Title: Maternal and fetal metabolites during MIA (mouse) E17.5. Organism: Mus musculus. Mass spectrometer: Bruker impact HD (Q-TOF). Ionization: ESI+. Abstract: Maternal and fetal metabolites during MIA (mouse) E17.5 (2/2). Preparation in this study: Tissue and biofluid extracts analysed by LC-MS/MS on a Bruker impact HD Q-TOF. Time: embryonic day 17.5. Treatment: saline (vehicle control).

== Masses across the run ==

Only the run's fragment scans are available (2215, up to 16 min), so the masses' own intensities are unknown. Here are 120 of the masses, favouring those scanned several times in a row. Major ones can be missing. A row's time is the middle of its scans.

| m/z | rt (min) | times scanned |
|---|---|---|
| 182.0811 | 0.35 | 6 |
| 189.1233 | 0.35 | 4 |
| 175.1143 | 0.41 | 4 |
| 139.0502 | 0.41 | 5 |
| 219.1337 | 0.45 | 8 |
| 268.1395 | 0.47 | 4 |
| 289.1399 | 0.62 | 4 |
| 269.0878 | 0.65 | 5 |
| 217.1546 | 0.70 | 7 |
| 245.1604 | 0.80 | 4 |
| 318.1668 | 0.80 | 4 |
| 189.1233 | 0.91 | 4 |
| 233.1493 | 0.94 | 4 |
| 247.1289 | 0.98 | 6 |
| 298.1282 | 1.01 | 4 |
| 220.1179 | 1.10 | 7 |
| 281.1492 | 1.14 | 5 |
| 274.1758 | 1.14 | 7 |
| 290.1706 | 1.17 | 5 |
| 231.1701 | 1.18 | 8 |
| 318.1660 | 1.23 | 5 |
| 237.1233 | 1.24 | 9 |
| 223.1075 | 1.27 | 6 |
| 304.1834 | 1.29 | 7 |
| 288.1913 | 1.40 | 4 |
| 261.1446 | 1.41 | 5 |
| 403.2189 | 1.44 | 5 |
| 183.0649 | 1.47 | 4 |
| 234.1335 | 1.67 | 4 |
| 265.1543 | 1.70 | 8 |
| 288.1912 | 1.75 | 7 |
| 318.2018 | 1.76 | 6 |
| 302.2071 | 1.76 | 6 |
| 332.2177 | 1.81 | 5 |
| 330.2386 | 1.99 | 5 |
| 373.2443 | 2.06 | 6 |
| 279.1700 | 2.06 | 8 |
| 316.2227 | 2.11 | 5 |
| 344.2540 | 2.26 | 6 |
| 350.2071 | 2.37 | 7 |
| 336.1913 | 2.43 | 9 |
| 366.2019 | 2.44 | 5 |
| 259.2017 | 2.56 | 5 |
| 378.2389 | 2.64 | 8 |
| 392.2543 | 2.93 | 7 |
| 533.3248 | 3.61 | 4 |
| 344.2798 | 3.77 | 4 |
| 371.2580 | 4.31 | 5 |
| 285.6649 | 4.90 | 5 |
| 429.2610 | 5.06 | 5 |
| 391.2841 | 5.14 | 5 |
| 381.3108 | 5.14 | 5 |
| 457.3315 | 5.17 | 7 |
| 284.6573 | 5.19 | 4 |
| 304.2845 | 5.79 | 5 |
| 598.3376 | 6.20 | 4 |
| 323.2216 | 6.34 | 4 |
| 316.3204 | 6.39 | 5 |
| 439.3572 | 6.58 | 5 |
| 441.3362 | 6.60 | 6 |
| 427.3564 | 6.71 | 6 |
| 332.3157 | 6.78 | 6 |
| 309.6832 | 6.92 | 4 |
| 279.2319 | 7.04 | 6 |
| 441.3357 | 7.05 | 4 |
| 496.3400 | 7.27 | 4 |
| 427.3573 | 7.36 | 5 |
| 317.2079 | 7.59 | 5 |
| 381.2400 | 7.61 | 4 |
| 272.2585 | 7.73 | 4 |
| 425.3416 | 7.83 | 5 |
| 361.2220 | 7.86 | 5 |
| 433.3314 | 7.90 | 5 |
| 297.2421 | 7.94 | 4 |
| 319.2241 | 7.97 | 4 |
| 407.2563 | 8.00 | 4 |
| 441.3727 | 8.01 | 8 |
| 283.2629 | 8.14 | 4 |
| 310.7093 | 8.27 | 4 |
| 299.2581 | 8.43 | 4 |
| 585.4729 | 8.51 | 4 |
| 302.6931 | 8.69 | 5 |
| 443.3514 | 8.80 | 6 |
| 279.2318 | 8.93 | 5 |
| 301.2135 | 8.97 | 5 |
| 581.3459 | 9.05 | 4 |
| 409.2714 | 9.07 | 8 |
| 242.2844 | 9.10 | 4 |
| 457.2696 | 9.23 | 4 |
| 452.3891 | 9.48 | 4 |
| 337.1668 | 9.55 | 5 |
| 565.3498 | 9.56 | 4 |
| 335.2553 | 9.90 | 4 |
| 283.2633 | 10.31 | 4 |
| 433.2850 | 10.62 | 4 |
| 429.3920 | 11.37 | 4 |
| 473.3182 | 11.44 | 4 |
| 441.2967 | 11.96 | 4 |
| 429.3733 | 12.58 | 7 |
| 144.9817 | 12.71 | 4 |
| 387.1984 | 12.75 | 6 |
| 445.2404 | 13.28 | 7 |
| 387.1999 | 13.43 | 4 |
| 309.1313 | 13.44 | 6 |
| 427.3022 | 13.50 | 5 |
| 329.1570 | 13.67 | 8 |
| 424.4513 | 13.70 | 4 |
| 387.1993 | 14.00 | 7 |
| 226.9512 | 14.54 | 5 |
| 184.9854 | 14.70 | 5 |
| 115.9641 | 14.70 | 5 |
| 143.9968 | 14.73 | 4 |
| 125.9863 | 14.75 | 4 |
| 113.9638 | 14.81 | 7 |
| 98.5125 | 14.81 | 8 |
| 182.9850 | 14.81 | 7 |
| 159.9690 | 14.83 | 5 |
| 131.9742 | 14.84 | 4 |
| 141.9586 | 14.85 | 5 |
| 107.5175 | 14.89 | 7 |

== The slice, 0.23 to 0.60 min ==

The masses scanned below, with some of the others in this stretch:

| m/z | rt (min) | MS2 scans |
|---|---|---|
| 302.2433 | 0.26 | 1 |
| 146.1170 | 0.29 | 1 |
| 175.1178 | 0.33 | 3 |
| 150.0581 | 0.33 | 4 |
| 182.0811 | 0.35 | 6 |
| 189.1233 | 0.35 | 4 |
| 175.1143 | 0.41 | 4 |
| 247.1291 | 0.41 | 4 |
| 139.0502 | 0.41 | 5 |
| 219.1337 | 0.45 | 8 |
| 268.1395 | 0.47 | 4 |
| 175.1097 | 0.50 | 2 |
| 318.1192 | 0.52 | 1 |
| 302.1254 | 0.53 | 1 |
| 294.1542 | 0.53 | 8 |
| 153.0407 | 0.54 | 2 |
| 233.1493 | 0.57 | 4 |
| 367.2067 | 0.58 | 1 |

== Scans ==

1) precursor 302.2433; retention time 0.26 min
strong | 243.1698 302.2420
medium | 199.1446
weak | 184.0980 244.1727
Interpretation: Formula candidates: C15H32N3O3+, score 0.20. Precursor loses C3H9N to 243.1698.

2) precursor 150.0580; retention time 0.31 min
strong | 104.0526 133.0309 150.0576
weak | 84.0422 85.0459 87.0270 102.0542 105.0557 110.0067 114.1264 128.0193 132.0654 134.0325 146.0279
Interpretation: Likely Methionine, CSCCC(N)C(=O)O (C5H11NO2S, [M+H]+). Likely class: Carboxylic acids and derivatives. A better scan would help confirm this.
Peak assignments:
- 150.0576: precursor
- 133.0309: C5H9O2S+
- 104.0526: C4H10NS+
- 102.0542: C4H8NO2+
- 87.0270: C4H7S+
Candidates for C5H11NO2S [M+H]+, with the chance of each:
- Methionine, CSCCC(N)C(=O)O 85%
- other 15%

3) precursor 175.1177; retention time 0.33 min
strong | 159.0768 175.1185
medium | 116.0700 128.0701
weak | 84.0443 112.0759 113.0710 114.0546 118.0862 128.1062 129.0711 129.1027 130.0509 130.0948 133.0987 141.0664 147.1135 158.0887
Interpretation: Small ions: 129.1027 C6H13N2O+, 118.0862 C5H12NO2+, 116.0700 C5H10NO2+, 113.0710 C5H9N2O+.

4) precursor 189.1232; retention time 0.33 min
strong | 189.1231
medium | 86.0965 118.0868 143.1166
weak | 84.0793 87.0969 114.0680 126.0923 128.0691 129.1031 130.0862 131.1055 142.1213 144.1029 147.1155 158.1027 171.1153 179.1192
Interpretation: Ion C8H17N2O3+, likely [M+H]+ of C8H16N2O3; structure open.

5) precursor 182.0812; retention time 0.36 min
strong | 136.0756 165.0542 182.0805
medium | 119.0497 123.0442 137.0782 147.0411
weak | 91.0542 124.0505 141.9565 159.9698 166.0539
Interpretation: [M+H]+ of Tyrosine (C9H11NO3); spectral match. NC(Cc1ccc(O)cc1)C(=O)O. Compound class: Organic acids and derivatives > Carboxylic acids and derivatives.
Peak assignments:
- 182.0805: precursor
- 165.0542: C9H9O3+
- 136.0756: C8H10NO+
- 123.0442: C7H7O2+
- 119.0497: C8H7O+

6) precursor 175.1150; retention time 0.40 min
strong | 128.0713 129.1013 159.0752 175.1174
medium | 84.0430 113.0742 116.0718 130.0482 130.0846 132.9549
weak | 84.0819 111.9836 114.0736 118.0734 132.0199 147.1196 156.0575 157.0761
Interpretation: Precursor loses CO to 147.1196.

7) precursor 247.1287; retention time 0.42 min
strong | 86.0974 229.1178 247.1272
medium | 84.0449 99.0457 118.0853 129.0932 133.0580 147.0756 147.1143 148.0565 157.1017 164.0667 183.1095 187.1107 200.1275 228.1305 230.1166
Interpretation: Tentative composition C10H19N2O5+.

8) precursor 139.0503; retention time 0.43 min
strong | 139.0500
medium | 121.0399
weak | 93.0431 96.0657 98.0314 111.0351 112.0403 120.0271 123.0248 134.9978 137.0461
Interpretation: Ion C6H7N2O2+, likely [M+H]+ of C6H6N2O2; structure open. A better scan would help confirm this.
Peak assignments:
- 121.0399: C6H5N2O+
Candidates for C6H6N2O2 [M+H]+, with the chance of each:
- 6-aminonicotinic acid, Nc1ccc(C(=O)O)cn1 17%
- 2-aminonicotinic acid, Nc1ncccc1C(=O)O 7%
- 4-aminonicotinic acid, Nc1ccncc1C(=O)O 7%
- N-hydroxy-4-pyridinecarboxamide, O=C(NO)c1ccncc1 6%
- other 63%

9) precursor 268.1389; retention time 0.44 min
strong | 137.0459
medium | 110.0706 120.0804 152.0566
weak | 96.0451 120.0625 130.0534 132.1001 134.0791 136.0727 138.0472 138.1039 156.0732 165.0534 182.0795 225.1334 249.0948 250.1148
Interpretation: Small ions: 137.0459 C5H5N4O+, 110.0706 C5H8N3+.

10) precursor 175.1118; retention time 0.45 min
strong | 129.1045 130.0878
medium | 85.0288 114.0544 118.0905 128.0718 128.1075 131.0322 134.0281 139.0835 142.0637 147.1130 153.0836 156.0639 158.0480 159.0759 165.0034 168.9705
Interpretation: Unknown.

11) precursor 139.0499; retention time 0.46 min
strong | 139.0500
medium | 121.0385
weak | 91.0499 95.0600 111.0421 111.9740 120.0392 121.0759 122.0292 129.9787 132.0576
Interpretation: Ion formula C6H7N2O2+; adduct and structure open.

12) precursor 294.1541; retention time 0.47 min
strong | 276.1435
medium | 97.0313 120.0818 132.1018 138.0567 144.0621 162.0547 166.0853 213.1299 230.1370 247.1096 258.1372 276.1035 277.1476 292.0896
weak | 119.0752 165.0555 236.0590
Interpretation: Tentative composition C12H24NO7+.
Peak assignments:
- 276.1435: C12H22NO6+
- 166.0853: C9H12NO2+
- 162.0547: C9H8NO2+
- 132.1018: C6H14NO2+

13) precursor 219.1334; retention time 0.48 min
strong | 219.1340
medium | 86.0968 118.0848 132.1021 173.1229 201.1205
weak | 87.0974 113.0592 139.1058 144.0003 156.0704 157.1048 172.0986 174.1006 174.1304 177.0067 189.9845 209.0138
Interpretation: Ion C9H19N2O4+, likely [M+H]+ of C9H18N2O4; structure open.

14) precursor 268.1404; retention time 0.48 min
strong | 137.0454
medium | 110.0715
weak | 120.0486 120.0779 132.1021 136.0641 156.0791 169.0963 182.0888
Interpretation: Small ions: 132.1021 C6H14NO2+.

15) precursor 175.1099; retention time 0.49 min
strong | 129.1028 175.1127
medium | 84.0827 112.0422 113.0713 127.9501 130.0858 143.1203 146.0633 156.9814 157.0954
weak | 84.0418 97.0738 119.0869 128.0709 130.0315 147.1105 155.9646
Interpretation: Small ions: 129.1028 C6H13N2O+, 128.0709 C6H10NO2+, 113.0713 C5H9N2O+.

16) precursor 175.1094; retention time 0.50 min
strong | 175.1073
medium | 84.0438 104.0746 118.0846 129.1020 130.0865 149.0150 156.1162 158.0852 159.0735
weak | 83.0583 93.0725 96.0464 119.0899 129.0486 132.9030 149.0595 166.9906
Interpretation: Small ions: 130.0865 C6H12NO2+, 129.1020 C6H13N2O+.

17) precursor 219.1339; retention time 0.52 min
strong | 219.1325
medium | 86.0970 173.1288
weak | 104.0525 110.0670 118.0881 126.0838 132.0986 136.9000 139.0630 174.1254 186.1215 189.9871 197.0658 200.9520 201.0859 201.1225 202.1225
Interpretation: Ion C9H19N2O4+, likely [M+H]+ of C9H18N2O4; structure open. Likely class: Carboxylic acids and derivatives.
Peak assignments:
- 219.1325: precursor
- 201.1225: C9H17N2O3+
- 173.1288: C8H17N2O2+
- 86.0970: C5H12N+
Candidates for C9H18N2O4 [M+H]+, with the chance of each:
- Serylleucine, CC(C)CC(NC(=O)C(N)CO)C(=O)O 19%
- CC(C)CC(NC(=O)C(O)CN)C(=O)O 7%
- other 74%

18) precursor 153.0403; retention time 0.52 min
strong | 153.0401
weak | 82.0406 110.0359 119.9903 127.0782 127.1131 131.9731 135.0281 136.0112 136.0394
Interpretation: Ion formula C5H5N4O2+; adduct and structure open.

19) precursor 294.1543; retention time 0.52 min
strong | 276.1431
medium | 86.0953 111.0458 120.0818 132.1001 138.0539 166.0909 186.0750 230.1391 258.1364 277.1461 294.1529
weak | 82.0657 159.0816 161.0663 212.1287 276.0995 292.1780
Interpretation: Ion formula C12H24NO7+; adduct and structure open.
Peak assignments:
- 294.1529: precursor
- 276.1431: C12H22NO6+
- 230.1391: C11H20NO4+
- 212.1287: C11H18NO3+
- 138.0539: C7H8NO2+
- 82.0657: C5H8N+

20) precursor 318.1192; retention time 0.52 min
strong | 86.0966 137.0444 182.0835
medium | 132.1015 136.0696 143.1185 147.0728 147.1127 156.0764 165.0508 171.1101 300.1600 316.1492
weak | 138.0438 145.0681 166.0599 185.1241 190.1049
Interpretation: Small ions: 156.0764 C6H10N3O2+, 147.1127 C6H15N2O2+, 86.0966 C5H12N+. Often a marker: 86.0966 (leucine or isoleucine immonium); isomers are possible.

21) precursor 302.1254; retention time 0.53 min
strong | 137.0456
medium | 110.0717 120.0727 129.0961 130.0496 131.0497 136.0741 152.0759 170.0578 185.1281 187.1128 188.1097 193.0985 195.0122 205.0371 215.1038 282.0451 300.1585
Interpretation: Small ions: 137.0456 C5H5N4O+, 130.0496 C5H8NO3+.

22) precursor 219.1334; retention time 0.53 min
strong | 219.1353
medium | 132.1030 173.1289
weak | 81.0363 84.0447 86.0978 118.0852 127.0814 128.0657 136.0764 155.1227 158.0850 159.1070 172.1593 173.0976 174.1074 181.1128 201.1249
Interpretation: Ion C9H19N2O4+, likely [M+H]+ of C9H18N2O4; structure open.

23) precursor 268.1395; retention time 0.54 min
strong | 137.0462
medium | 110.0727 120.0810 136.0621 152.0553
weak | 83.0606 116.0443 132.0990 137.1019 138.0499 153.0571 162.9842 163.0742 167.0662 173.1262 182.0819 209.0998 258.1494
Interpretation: Small ions: 83.0606 C4H7N2+.

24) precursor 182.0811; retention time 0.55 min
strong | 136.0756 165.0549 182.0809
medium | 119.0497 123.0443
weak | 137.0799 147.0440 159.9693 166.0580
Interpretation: Neutral formula C9H11NO3 ([M+H]+); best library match Tyrosine, SMILES NC(Cc1ccc(O)cc1)C(=O)O. Compound class: Organic acids and derivatives > Carboxylic acids and derivatives.
Peak assignments:
- 182.0809: precursor
- 165.0549: C9H9O3+
- 147.0440: C9H7O2+
- 136.0756: C8H10NO+
- 123.0443: C7H7O2+
- 119.0497: C8H7O+

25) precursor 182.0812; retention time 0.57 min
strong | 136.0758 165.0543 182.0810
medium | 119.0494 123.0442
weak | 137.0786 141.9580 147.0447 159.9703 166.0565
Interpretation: Tyrosine, C9H11NO3, [M+H]+, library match (level 2). SMILES NC(Cc1ccc(O)cc1)C(=O)O. Belongs to Organic acids and derivatives / Carboxylic acids and derivatives.
Peak assignments:
- 182.0810: precursor
- 165.0543: C9H9O3+
- 147.0447: C9H7O2+
- 136.0758: C8H10NO+
- 123.0442: C7H7O2+
- 119.0494: C8H7O+

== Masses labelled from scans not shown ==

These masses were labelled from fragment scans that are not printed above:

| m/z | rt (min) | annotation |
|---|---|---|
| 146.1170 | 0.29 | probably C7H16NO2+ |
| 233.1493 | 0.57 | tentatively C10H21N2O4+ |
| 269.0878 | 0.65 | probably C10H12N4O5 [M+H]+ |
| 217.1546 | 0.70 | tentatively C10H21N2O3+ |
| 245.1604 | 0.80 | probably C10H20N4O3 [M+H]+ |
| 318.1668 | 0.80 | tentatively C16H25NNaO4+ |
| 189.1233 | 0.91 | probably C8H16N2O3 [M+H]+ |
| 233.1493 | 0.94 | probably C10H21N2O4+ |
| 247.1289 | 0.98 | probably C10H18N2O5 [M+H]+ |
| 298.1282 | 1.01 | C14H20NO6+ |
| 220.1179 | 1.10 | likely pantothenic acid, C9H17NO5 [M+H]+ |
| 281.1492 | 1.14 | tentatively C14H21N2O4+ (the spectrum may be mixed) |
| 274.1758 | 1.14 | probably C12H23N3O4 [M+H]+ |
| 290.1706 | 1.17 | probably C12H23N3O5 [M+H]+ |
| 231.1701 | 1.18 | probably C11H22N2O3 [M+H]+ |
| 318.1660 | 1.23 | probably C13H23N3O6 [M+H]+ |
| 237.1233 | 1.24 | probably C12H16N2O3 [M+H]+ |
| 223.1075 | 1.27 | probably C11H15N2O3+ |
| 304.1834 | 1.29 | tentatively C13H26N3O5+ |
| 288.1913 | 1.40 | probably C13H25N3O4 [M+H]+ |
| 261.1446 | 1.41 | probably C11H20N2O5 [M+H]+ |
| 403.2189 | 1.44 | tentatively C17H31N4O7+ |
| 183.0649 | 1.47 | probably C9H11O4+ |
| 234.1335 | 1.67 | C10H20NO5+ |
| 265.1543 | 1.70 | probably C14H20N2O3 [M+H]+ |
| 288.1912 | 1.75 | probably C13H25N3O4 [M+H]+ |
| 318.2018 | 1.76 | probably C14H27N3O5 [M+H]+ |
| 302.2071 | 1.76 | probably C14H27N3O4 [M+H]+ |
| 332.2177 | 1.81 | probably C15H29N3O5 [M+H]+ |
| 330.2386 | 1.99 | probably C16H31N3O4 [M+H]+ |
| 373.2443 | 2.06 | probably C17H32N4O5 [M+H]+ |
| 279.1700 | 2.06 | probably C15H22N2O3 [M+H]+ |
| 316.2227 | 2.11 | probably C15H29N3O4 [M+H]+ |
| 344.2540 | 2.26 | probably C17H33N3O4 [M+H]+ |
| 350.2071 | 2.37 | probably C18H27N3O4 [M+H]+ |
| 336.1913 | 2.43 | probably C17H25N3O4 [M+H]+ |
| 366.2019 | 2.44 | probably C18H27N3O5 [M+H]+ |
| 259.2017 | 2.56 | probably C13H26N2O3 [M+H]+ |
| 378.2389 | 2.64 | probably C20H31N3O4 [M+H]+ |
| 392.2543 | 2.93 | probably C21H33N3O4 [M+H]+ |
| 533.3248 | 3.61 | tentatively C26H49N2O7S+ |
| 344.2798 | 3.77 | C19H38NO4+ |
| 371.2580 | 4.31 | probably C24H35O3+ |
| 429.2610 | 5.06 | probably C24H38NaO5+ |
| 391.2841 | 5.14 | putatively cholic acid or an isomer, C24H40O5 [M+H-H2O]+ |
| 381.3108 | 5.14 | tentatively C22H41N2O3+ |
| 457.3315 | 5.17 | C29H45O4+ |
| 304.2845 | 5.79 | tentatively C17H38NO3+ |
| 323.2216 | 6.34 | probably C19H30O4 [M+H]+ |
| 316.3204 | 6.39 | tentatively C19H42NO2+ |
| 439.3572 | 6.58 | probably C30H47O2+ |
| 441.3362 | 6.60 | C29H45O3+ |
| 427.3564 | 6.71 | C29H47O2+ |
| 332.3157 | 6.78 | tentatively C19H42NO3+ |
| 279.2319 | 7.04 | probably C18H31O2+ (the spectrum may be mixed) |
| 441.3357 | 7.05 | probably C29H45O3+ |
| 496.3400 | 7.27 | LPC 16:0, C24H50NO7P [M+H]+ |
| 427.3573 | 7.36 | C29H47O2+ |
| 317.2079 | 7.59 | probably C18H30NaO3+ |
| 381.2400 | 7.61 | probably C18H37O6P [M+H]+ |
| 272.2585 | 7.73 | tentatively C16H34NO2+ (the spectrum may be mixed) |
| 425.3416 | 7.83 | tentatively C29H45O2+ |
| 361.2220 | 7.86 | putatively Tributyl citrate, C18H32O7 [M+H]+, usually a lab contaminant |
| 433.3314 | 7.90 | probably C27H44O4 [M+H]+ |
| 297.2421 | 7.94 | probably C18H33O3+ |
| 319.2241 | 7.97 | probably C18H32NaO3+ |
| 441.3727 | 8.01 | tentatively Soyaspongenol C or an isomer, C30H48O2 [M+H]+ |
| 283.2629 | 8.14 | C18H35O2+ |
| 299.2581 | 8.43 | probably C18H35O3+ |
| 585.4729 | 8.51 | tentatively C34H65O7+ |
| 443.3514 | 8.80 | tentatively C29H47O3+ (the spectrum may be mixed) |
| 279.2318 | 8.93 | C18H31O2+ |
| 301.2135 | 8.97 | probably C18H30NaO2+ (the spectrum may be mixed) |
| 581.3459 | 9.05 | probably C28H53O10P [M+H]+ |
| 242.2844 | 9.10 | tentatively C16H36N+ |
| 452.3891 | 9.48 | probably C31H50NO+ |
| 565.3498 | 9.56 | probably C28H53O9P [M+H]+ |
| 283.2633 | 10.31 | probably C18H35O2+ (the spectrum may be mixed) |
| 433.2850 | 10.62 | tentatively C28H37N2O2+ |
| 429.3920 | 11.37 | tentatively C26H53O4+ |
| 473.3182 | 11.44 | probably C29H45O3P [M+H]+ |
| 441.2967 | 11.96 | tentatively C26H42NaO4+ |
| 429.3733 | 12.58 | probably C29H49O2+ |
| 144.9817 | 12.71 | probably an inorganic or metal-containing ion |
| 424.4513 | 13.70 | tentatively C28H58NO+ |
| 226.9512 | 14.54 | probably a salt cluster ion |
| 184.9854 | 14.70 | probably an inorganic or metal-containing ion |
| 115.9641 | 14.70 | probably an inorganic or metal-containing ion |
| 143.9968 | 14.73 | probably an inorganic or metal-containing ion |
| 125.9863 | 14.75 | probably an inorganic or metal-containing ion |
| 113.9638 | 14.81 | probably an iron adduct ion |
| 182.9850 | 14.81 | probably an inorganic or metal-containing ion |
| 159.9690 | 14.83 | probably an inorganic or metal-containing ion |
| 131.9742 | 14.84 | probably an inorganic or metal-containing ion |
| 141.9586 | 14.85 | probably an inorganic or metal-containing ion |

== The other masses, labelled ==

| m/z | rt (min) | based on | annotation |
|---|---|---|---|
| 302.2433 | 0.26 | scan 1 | unlabelled |
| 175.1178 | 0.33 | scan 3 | unlabelled |
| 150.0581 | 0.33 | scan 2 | likely Methionine, C5H11NO2S [M+H]+ |
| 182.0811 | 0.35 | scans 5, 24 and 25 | putatively Tyrosine, C9H11NO3 [M+H]+ |
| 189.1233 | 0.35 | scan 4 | probably C8H16N2O3 [M+H]+ |
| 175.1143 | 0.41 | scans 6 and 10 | unlabelled |
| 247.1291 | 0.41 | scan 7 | tentatively C10H19N2O5+ |
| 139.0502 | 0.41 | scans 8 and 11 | probably C6H6N2O2 [M+H]+ |
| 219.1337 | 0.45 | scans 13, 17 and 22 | probably C9H18N2O4 [M+H]+ |
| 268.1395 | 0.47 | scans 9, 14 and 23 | unlabelled |
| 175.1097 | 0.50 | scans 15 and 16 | unlabelled |
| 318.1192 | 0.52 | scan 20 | unlabelled |
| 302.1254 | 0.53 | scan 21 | unlabelled |
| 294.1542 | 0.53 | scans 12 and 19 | tentatively C12H24NO7+ |
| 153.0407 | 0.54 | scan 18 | probably C5H5N4O2+ |
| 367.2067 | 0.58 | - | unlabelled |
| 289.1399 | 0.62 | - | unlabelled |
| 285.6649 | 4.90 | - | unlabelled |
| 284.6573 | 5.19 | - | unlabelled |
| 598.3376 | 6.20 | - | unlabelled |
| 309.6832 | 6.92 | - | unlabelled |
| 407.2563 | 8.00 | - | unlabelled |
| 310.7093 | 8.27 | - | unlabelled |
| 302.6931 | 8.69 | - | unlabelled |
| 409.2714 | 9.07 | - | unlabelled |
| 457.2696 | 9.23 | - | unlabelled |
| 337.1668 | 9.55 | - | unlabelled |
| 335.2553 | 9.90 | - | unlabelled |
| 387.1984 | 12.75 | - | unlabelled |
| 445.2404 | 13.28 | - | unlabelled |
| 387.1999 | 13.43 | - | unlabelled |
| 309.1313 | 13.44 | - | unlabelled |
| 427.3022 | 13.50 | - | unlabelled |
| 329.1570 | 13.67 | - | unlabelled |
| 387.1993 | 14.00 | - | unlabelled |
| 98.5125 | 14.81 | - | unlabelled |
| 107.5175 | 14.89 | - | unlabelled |